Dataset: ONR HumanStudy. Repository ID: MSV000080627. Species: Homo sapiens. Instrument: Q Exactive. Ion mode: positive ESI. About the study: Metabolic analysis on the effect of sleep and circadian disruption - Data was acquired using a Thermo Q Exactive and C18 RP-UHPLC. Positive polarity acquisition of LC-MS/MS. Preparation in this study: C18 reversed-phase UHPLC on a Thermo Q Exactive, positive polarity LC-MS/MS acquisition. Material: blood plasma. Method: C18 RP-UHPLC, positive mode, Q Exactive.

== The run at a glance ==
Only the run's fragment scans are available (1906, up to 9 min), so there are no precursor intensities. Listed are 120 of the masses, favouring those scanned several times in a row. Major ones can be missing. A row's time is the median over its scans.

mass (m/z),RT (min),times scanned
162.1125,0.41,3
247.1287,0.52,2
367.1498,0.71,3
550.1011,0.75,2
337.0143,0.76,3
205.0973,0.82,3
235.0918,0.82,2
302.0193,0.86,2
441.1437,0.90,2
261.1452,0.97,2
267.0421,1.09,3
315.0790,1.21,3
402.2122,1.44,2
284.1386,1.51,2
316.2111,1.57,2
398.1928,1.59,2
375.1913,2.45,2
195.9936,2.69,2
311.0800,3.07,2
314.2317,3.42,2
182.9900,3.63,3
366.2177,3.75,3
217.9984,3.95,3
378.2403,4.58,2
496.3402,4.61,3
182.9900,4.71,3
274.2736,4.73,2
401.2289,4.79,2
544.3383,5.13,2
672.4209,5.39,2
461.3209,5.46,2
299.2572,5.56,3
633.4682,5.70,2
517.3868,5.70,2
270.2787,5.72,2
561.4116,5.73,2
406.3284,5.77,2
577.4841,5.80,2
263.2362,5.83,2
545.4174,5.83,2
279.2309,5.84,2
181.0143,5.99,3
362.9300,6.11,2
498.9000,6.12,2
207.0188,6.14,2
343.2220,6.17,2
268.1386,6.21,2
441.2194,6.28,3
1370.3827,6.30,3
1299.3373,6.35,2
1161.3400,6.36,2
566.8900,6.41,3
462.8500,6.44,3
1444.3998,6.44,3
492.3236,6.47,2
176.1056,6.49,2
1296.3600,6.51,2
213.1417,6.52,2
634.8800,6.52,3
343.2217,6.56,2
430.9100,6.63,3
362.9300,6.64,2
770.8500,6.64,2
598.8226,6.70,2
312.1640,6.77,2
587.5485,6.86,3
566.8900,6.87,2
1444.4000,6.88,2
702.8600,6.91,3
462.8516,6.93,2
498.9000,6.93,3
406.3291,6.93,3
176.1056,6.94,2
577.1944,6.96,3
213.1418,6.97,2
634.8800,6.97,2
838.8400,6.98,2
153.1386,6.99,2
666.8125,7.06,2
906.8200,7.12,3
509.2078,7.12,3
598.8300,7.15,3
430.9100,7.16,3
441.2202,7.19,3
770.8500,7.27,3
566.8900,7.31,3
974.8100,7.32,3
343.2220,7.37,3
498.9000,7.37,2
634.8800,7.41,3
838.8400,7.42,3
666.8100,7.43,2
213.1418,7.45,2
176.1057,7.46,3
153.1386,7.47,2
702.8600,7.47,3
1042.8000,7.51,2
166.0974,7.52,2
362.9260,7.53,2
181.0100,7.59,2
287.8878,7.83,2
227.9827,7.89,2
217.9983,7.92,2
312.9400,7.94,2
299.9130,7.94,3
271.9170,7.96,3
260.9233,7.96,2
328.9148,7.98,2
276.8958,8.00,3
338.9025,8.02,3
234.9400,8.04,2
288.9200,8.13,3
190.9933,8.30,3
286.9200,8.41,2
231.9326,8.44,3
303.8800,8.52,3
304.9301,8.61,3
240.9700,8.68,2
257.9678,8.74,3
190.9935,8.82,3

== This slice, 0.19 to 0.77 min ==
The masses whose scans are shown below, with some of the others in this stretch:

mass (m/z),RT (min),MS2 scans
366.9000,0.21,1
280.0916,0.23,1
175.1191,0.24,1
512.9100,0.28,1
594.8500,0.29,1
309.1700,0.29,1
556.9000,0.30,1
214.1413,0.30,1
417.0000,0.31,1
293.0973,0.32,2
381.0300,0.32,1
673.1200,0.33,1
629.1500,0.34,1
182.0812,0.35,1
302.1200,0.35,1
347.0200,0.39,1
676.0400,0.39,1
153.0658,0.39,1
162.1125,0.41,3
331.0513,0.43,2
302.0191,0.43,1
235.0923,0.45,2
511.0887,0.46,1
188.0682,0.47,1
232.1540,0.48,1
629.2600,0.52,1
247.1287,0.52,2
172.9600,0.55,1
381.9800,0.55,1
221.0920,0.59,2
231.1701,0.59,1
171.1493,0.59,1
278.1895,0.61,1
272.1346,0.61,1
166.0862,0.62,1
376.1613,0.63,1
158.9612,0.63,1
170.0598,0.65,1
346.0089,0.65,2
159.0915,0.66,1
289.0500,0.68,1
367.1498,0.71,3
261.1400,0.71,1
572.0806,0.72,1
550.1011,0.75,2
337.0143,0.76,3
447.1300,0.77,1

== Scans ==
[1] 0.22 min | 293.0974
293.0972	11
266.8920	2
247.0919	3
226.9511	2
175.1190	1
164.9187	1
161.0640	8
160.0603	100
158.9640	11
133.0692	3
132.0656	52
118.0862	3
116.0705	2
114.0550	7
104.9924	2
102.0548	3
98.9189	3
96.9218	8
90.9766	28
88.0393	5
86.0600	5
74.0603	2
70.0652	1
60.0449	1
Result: Neutral formula C10H16N2O8 ([M+H]+); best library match EDTA, SMILES O=C(O)CN(CCN(CC(=O)O)CC(=O)O)CC(=O)O.
Assigned peaks: 60.0449 C2H6NO+ | 74.0603 C3H8NO+ | 86.0600 C4H8NO+ | 88.0393 C3H6NO2+ | 102.0548 C4H8NO2+ loss of C6H9NO6 | 114.0550 C5H8NO2+ loss of C5H9NO6 | 132.0656 C5H10NO3+ loss of C5H7NO5 | 160.0603 C6H10NO4+ (piece *CCN(CC(=O)O)CC(=O)O) | 247.0919 C9H15N2O6+ loss of CH2O2 | 293.0972 C10H17N2O8+ precursor

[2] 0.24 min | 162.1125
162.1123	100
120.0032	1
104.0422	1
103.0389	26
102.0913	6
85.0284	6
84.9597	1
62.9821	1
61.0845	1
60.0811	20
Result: The ion is C7H16NO3+. Confidence 1.00.
Assigned peaks: 60.0811 C3H10N+ loss of C4H6O3 | 85.0284 C4H5O2+ | 102.0913 C5H12NO+ loss of C2H4O2 | 103.0389 C4H7O3+ loss of C3H9N | 162.1123 C7H16NO3+ precursor

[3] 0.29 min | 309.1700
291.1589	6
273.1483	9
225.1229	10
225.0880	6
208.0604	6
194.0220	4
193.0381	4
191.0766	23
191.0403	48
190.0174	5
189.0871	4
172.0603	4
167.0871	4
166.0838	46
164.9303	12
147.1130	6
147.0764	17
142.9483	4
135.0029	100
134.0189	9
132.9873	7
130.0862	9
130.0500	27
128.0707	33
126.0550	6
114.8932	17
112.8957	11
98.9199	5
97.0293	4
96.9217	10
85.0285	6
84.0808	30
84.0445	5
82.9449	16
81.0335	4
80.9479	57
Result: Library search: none. No formula scored well. Low-mass fragments fit 130.0500 C5H8NO3+, 85.0285 C4H5O2+, 84.0808 C5H10N+. Possible markers: 84.0808 (lysine or pipecolate immonium).

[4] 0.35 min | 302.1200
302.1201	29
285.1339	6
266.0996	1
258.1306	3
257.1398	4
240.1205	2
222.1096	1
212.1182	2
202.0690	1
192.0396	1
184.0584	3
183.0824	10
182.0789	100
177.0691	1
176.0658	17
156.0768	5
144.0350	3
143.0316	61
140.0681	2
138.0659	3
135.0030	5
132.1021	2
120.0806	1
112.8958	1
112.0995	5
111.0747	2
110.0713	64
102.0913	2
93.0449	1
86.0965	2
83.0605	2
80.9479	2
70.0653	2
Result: Ion C11H21NNaO7+, likely [M+Na]+ of C11H21NO7; structure open. Confidence 0.93.
Assigned peaks: 143.0316 C4H8NaO4+ loss of C7H13NO3 | 182.0789 C7H13NNaO3+ loss of C4H8O4 | 302.1201 C11H21NNaO7+ precursor

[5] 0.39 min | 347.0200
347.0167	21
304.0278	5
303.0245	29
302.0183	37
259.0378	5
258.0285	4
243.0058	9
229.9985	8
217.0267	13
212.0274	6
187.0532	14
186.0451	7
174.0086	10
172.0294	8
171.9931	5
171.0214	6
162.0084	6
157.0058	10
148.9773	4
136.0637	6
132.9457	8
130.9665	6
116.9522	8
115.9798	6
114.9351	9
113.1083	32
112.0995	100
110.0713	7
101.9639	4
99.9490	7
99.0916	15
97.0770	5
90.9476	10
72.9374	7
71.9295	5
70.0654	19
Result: Likely iron adduct ion: FeC10H15N2O8+. Confidence 0.70.

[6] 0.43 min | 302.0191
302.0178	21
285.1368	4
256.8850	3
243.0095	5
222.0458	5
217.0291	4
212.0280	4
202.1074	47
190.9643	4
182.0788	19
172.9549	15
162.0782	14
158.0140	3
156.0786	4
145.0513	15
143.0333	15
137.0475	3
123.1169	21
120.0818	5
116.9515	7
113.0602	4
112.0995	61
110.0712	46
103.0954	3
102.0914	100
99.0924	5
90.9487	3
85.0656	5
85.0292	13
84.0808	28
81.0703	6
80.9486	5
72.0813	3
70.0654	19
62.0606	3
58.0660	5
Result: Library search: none. No formula scored well. Low-mass fragments fit 99.0924 C5H11N2+, 85.0292 C4H5O2+, 84.0808 C5H10N+, 81.0703 C6H9+, 70.0654 C4H8N+. Possible markers: 84.0808 (lysine or pipecolate immonium), 70.0654 (proline immonium).

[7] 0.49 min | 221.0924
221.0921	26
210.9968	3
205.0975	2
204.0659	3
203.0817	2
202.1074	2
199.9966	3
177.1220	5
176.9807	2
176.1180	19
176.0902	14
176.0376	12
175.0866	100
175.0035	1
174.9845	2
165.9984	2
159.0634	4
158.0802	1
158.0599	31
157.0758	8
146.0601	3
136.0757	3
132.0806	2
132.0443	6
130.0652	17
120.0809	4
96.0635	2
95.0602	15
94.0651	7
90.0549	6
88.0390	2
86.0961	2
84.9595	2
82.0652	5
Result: Ion C11H13N2O3+, likely [M+H]+ of C11H12N2O3; structure open. Confidence 0.93.
Candidates for C11H12N2O3 [M+H]+, with the chance of each: Oxindolylalanine, NC(CC1C(=O)Nc2ccccc21)C(=O)O 33% | O=C(O)C1CC2c3ccccc3NOC2N1 3% | other 64%
Assigned peaks: 82.0652 C5H8N+ loss of C6H5NO3 | 90.0549 C3H8NO2+ loss of C8H5NO | 94.0651 C6H8N+ loss of C5H5NO3 | 95.0602 C5H7N2+ loss of C6H6O3 | 120.0809 C8H10N+ loss of C3H3NO3 | 130.0652 C9H8N+ loss of C2H5NO3 | 132.0443 C8H6NO+ loss of C3H7NO2 | 157.0758 C10H9N2+ loss of CH2O2 + H2O | 158.0599 C10H8NO+ loss of CH5NO2 | 175.0866 C10H11N2O+ loss of CH2O2 | 221.0921 C11H13N2O3+ precursor

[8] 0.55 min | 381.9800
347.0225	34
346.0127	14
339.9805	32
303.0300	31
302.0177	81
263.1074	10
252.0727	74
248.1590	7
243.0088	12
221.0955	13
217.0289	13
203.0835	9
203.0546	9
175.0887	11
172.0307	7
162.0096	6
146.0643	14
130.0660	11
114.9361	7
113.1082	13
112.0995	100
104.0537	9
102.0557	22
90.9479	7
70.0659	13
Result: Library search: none. No formula scored well. Low-mass fragments fit 130.0660 C9H8N+, 113.1082 C6H13N2+, 102.0557 C4H8NO2+, 70.0659 C4H8N+.

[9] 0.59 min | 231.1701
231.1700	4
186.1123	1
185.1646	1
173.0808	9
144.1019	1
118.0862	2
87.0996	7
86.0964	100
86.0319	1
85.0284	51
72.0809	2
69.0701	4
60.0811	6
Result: Ion C11H23N2O3+, likely [M+H]+ of C11H22N2O3; structure open. Confidence 0.95.
Candidates for C11H22N2O3 [M+H]+, with the chance of each: H-Ile-Val-OH, CCC(C)C(N)C(=O)NC(C(=O)O)C(C)C 11% | Leucylvaline, CC(C)CC(N)C(=O)NC(C(=O)O)C(C)C 5% | other 84%
Assigned peaks: 60.0811 C3H10N+ loss of C8H13NO3 | 69.0701 C5H9+ loss of C6H14N2O3 | 85.0284 C4H5O2+ loss of C7H18N2O | 86.0964 C5H12N+ loss of C6H11NO3 | 231.1700 C11H23N2O3+ precursor

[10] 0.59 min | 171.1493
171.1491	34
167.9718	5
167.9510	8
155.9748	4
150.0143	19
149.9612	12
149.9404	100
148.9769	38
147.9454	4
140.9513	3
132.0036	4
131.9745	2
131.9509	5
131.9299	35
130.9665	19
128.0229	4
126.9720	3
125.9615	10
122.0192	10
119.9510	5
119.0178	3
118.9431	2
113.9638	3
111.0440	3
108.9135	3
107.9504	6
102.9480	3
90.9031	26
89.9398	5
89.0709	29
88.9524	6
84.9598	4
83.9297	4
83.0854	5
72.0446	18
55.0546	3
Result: Ion formula probably C9H19N2O+. A better scan would help confirm this. Much of the strong signal is not assigned to this ion.

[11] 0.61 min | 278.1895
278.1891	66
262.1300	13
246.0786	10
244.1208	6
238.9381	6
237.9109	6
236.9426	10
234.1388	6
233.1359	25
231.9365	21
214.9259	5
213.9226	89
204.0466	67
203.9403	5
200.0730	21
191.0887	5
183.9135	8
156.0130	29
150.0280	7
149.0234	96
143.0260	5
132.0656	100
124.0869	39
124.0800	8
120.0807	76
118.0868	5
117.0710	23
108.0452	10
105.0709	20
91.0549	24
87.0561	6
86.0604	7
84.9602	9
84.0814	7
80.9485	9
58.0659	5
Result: The ion is C20H24N+. A better scan would help confirm this. Much of the strong signal is not assigned to this ion.

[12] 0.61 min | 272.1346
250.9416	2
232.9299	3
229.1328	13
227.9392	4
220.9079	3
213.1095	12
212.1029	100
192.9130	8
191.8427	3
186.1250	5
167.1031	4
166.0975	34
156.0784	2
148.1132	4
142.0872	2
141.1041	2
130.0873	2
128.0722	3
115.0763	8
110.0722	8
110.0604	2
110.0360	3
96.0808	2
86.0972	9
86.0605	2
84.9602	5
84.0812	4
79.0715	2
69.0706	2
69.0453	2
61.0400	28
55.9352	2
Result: Ion formula probably C10H18N5O4+. Confidence 0.71.
Assigned peaks: 86.0972 C5H12N+ loss of C5H6N4O4 | 115.0763 C6H11O2+ loss of C4H7N5O2 | 166.0975 C8H12N3O+ loss of C2H6N2O3 | 212.1029 C9H14N3O3+ loss of CH4N2O | 213.1095 C9H15N3O3+•

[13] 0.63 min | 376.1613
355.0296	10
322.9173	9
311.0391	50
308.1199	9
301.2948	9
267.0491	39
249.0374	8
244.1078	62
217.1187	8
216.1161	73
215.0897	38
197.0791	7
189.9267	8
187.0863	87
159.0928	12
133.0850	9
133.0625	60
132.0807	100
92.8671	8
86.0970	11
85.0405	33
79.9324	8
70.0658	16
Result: Ion C17H22N5O5+, likely [M+H]+ of C17H21N5O5; structure open. Confidence 0.97.
Candidates for C17H21N5O5 [M+H]+, with the chance of each: NCC(=O)NC(Cc1c[nH]c2ccccc12)C(=O)NC(CC(N)=O)C(=O)O 50% | NCC(=O)NC(Cc1c[nH]c2ccccc12)C(=O)NCC(=O)NCC(=O)O 19% | other 31%
Assigned peaks: 70.0658 C4H8N+ | 85.0405 C3H5N2O+ | 86.0970 C5H12N+ | 132.0807 C9H10N+ | 133.0625 C7H7N3+• | 187.0863 C11H11N2O+ loss of C6H11N3O4 | 215.0897 C8H13N3O4+• | 244.1078 C13H14N3O2+ loss of C4H8N2O3

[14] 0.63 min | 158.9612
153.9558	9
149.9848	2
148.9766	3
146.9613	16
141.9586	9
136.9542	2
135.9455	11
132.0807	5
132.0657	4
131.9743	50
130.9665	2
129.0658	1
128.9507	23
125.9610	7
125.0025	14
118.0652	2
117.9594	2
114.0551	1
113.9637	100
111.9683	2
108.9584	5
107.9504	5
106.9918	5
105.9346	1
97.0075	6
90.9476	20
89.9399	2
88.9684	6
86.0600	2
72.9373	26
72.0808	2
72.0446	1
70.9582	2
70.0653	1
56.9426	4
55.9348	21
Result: Likely inorganic or metal-containing ion. Confidence 0.80.

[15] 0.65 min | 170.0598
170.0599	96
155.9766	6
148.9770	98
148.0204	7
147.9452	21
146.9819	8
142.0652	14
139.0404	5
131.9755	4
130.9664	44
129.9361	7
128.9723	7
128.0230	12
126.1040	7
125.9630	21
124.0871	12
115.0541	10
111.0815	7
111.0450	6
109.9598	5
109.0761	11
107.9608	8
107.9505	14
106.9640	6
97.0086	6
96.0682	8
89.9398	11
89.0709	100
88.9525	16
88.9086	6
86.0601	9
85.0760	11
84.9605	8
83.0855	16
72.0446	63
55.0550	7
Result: Ion formula probably C11H8NO+. This ion alone may not settle the call. Much of the strong signal is not assigned to this ion.

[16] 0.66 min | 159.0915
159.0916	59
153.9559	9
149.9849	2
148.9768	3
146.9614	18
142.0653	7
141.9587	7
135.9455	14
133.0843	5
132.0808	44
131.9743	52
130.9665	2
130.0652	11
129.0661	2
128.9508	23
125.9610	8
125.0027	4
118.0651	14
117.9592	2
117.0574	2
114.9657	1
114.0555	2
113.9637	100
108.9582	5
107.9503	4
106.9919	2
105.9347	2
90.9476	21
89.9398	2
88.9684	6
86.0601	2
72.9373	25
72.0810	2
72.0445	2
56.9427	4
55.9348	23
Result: The ion is C10H11N2+. A better scan would help confirm this. Much of the strong signal is not assigned to this ion.

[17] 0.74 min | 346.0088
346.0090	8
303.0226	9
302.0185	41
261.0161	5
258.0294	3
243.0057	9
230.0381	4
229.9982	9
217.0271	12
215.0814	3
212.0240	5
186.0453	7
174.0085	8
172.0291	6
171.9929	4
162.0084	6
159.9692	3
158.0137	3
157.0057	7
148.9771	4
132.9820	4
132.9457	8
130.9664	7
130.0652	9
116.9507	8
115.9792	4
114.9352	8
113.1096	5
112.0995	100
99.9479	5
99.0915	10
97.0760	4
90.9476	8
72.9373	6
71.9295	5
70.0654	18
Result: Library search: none. No formula scored well. Losses from the precursor: CO2 to 302.0185. Low-mass fragments fit 130.0652 C9H8N+, 99.0915 C5H11N2+, 70.0654 C4H8N+. Possible markers: 70.0654 (proline immonium).

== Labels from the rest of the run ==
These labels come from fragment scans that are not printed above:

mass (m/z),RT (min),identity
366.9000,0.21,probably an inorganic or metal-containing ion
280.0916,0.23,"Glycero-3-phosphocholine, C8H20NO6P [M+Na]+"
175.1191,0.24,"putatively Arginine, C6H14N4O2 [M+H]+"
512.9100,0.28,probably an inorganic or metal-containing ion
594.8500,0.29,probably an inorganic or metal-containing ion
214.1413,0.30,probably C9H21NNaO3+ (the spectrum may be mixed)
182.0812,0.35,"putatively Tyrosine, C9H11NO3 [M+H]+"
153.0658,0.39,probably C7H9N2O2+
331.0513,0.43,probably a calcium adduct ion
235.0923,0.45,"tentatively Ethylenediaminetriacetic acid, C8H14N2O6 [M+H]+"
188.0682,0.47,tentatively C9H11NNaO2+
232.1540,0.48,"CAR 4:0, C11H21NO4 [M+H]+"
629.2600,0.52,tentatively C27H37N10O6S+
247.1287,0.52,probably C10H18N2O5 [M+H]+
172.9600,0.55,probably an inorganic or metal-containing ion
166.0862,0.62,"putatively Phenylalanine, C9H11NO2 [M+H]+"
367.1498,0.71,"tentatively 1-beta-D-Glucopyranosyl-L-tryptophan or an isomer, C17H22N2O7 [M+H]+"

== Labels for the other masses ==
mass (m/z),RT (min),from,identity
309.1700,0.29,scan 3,unlabelled
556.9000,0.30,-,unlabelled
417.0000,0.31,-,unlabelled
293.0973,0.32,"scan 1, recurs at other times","putatively EDTA, C10H16N2O8 [M+H]+, usually a lab contaminant (perhaps background, or a peak's tail)"
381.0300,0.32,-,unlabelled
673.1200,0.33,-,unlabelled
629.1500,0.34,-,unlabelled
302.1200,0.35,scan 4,probably C11H21NO7 [M+Na]+
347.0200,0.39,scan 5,probably an iron adduct ion
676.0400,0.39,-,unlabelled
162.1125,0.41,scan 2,C7H16NO3+
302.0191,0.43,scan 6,unlabelled
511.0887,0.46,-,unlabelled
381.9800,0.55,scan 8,unlabelled
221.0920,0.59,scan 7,probably C11H12N2O3 [M+H]+
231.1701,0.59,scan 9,probably C11H22N2O3 [M+H]+
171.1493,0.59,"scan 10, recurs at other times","tentatively C9H19N2O+ (the spectrum may be mixed) (perhaps background, or a peak's tail)"
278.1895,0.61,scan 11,probably C20H24N+ (the spectrum may be mixed)
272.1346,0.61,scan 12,tentatively C10H18N5O4+
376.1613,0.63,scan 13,probably C17H21N5O5 [M+H]+
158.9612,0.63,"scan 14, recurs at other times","probably an inorganic or metal-containing ion (perhaps background, or a peak's tail)"
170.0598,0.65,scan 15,tentatively C11H8NO+ (the spectrum may be mixed)
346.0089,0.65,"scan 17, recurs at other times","unlabelled (perhaps background, or a peak's tail)"
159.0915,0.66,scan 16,probably C10H11N2+ (the spectrum may be mixed)
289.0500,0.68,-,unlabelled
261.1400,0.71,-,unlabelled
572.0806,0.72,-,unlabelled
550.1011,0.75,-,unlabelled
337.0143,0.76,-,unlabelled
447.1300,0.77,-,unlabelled